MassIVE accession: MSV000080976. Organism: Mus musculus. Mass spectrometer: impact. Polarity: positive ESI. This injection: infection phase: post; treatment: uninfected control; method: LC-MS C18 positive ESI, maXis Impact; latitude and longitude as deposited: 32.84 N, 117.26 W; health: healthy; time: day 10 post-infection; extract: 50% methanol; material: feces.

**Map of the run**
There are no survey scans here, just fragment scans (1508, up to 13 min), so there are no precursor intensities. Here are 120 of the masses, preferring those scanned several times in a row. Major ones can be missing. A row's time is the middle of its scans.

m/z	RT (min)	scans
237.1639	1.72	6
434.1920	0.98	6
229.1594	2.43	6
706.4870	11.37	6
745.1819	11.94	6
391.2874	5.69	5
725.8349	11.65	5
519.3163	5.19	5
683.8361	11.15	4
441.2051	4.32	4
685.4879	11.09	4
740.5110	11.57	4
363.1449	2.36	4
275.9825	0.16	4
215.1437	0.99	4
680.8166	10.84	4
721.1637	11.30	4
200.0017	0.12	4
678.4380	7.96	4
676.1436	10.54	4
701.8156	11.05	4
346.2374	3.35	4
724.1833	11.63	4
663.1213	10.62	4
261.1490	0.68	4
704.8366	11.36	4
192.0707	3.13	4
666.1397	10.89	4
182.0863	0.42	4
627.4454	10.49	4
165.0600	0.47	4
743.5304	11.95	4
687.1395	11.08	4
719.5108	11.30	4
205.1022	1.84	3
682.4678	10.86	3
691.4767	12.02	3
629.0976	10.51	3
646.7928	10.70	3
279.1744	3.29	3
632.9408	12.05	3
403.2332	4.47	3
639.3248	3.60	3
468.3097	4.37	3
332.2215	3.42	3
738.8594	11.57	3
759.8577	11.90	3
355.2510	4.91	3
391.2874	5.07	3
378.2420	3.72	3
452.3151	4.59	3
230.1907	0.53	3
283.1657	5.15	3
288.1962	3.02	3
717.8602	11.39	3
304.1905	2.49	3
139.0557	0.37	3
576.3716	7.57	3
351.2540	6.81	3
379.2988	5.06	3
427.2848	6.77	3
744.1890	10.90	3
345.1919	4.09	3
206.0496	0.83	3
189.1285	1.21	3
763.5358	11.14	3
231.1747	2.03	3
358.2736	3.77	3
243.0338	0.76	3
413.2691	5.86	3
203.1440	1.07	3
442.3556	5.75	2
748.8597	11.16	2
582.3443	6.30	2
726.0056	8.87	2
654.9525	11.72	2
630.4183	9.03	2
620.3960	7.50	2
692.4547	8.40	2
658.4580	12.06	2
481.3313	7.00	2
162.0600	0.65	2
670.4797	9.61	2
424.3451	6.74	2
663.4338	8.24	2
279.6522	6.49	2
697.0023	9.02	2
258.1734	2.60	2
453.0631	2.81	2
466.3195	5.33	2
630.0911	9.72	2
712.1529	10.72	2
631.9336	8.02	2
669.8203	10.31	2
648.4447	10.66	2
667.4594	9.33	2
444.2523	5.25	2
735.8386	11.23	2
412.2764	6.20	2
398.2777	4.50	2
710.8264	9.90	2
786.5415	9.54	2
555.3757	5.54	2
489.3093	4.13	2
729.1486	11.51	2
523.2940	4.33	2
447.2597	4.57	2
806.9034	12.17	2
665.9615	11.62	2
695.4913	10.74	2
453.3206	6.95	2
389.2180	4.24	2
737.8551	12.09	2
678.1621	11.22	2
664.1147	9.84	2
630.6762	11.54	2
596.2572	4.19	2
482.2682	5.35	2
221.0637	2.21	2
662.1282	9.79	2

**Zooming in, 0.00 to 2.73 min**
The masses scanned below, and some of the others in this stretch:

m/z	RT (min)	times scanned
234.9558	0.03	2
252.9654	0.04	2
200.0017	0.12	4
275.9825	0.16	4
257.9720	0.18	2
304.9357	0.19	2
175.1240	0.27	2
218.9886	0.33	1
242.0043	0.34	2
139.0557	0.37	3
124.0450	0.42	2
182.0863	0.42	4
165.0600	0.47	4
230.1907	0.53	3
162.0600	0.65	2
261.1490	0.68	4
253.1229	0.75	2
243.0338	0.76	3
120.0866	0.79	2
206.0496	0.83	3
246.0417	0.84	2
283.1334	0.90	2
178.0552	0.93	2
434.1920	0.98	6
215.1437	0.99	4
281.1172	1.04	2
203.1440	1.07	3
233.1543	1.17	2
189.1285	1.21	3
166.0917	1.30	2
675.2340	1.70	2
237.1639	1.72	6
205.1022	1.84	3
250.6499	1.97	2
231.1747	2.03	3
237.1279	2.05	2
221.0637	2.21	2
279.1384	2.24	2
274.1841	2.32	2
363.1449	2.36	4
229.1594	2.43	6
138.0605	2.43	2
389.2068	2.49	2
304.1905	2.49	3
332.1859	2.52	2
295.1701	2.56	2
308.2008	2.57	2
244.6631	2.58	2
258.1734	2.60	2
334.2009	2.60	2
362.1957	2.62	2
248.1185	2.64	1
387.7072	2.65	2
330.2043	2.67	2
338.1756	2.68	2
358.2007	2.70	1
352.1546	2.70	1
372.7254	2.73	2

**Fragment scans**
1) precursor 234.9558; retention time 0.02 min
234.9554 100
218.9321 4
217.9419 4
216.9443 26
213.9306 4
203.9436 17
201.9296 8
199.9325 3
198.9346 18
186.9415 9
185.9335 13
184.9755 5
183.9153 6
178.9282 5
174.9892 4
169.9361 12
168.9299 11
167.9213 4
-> Likely inorganic or metal-containing ion.

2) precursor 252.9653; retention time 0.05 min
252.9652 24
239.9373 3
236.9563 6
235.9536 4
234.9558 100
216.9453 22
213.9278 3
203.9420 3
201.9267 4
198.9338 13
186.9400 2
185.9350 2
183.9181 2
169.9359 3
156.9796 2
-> Likely inorganic or metal-containing ion.

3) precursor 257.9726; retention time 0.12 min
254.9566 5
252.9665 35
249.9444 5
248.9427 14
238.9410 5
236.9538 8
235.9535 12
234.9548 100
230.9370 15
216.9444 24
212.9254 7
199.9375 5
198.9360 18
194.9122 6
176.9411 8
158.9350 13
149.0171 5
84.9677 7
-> Likely inorganic or metal-containing ion.

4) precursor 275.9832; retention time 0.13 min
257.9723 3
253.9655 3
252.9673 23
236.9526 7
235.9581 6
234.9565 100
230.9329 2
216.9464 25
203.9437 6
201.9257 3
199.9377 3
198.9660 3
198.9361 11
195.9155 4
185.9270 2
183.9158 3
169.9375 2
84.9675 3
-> Likely inorganic or metal-containing ion.

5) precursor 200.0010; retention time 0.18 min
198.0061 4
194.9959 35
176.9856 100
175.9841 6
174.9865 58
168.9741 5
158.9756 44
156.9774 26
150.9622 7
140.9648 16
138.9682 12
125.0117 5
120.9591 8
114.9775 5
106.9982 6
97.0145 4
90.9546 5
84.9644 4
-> Likely inorganic or metal-containing ion.

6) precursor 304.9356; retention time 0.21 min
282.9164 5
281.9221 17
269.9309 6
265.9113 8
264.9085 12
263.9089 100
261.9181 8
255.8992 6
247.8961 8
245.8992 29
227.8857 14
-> Likely inorganic or metal-containing ion.

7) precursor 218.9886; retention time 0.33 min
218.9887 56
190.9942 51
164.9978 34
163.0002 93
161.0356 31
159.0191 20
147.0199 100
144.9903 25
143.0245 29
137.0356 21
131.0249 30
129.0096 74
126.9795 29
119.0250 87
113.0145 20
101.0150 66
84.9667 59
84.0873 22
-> Losses from the precursor: CO to 190.9942. No formula scored well. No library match.

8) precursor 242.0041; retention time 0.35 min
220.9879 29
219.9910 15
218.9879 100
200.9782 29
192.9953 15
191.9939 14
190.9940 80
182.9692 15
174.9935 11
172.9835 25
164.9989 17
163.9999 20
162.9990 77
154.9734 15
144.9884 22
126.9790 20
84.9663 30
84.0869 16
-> Likely inorganic or metal-containing ion.

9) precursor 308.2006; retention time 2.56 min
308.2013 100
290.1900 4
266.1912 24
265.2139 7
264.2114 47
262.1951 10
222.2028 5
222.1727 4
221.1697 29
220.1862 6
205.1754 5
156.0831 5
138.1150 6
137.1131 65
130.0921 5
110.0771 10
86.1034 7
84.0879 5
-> Tentative composition C16H26N3O3+. This scan alone may not settle the call.

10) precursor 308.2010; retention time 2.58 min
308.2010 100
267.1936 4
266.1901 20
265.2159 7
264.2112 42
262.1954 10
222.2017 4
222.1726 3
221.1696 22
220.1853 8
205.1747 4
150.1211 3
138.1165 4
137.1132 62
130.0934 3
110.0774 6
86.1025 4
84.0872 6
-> Tentative composition C16H26N3O3+. This scan alone may not settle the call.

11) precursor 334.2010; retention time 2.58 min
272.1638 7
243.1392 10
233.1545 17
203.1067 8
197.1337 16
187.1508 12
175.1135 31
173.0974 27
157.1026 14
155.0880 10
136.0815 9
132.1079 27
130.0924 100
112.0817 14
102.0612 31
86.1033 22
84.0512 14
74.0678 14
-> Losses from the precursor: C3H9NO2 to 243.1392. Fragments with one fitting formula: 157.1026 C12H13+. No formula scored well. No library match.

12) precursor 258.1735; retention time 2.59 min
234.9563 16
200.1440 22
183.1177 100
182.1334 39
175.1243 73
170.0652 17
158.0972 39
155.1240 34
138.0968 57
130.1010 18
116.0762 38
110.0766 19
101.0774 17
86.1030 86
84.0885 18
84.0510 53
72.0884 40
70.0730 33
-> No formula scored well. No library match.

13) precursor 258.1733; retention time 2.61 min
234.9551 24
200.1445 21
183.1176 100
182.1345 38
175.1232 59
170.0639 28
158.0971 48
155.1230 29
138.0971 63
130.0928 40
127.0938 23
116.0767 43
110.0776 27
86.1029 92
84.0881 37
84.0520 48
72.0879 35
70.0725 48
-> No formula scored well. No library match.

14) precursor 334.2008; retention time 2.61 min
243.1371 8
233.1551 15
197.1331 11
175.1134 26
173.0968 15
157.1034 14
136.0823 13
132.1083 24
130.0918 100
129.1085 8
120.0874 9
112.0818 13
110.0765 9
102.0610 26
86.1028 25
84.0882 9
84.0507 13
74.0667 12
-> No formula scored well. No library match.

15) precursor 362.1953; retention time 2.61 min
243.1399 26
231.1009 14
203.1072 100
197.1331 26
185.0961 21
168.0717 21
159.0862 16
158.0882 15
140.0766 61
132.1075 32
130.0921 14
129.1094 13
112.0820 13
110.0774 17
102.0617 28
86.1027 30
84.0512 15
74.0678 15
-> Tentative composition C15H28N3O7+. This scan alone may not settle the call. Much of the strong signal is not assigned to this ion.

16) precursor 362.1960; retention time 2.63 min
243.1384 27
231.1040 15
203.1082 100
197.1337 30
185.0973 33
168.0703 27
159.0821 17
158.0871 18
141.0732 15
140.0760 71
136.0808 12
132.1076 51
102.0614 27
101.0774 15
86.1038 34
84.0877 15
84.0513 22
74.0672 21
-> Ion C15H28N3O7+, likely [M+H]+ of C15H27N3O7; structure open. Much of the strong signal is not assigned to this ion.

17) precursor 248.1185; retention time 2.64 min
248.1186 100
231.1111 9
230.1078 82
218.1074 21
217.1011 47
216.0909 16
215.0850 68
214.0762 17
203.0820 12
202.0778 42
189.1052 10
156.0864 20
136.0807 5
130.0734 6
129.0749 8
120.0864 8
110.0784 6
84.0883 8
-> Losses from the precursor: H2O to 230.1078, C2H6O to 202.0778. No formula scored well. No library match.

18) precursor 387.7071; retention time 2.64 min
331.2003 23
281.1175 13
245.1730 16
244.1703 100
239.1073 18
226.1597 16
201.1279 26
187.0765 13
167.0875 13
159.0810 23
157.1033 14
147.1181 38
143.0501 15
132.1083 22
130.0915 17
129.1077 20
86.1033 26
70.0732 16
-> Fragments with one fitting formula: 147.1181 C11H15+. No formula scored well. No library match.

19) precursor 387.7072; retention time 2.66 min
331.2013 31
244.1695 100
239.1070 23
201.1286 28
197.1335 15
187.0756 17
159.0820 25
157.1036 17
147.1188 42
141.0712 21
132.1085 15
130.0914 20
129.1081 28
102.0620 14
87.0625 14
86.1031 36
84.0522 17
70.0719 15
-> Fragments with one fitting formula: 141.0712 C11H9+. No formula scored well. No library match.

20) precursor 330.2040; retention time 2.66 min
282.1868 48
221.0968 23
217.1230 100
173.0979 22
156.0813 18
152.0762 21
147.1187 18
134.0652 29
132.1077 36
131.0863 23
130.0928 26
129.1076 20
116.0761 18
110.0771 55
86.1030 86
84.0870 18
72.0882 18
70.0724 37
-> Ion C15H28N3O5+, likely [M+H]+ of C15H27N3O5; structure open. Much of the strong signal is not assigned to this ion.

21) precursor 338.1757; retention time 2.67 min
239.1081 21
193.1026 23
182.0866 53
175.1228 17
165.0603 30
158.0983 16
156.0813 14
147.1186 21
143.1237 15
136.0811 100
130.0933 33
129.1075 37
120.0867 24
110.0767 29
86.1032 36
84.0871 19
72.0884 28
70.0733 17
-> Tentative composition C16H24N3O5+. Much of the strong signal is not assigned to this ion.

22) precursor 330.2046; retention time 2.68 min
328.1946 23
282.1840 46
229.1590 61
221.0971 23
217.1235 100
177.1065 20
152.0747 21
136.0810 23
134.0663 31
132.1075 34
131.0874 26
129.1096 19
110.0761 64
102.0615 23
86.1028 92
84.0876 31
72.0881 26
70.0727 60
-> Ion C15H28N3O5+, likely [M+H]+ of C15H27N3O5; structure open. Much of the strong signal is not assigned to this ion.

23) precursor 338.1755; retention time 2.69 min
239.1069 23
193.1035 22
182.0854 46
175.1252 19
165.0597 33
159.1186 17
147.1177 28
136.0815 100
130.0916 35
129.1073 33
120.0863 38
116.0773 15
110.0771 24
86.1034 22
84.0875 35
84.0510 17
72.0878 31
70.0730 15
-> Tentative composition C16H24N3O5+. Much of the strong signal is not assigned to this ion.

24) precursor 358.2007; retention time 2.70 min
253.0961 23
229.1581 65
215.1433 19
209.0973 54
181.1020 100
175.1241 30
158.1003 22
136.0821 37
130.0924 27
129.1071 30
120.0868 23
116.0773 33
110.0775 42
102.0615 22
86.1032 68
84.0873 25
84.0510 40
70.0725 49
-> Ion C16H28N3O6+, likely [M+H]+ of C16H27N3O6; structure open.

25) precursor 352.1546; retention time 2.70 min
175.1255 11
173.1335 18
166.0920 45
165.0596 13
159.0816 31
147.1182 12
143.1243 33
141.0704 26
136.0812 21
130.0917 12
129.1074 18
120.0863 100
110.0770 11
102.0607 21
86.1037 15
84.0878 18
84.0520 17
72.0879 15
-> Ion C16H22N3O6+, likely [M+H]+ of C16H21N3O6; structure open.

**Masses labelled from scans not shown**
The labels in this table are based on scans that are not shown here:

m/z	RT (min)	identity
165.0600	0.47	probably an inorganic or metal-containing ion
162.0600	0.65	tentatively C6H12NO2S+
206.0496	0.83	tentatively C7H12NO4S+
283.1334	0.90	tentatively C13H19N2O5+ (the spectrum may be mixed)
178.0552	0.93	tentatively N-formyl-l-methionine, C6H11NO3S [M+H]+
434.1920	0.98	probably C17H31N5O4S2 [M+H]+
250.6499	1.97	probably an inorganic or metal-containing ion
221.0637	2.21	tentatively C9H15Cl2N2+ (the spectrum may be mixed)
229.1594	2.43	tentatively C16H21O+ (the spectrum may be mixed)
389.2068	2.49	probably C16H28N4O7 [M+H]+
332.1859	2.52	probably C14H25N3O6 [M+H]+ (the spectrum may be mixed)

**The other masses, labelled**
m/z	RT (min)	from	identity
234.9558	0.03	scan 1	probably an inorganic or metal-containing ion
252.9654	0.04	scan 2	probably an inorganic or metal-containing ion
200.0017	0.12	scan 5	probably an inorganic or metal-containing ion
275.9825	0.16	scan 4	probably an inorganic or metal-containing ion
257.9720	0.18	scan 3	probably an inorganic or metal-containing ion
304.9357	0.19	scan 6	probably an inorganic or metal-containing ion
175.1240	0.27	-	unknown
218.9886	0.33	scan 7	unknown
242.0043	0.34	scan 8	probably an inorganic or metal-containing ion
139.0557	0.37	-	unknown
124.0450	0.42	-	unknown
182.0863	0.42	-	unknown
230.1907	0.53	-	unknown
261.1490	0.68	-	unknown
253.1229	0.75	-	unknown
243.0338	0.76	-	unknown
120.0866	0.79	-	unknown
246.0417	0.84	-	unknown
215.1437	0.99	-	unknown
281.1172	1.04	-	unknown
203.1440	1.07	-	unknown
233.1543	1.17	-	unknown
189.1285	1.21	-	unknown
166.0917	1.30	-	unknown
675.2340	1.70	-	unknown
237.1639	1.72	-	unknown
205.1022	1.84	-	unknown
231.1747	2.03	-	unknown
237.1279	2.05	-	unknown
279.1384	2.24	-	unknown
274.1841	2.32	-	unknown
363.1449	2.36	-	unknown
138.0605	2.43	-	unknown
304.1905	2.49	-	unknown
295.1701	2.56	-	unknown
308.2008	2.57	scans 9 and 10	tentatively C16H26N3O3+
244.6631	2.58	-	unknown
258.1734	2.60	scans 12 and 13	unknown
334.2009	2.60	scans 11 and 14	unknown
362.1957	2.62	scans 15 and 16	probably C15H27N3O7 [M+H]+ (the spectrum may be mixed)
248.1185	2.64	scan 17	unknown
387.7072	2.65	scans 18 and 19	unknown
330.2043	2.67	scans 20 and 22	probably C15H27N3O5 [M+H]+ (the spectrum may be mixed)
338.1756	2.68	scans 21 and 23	tentatively C16H24N3O5+ (the spectrum may be mixed)
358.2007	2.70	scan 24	probably C16H27N3O6 [M+H]+
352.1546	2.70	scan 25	probably C16H21N3O6 [M+H]+
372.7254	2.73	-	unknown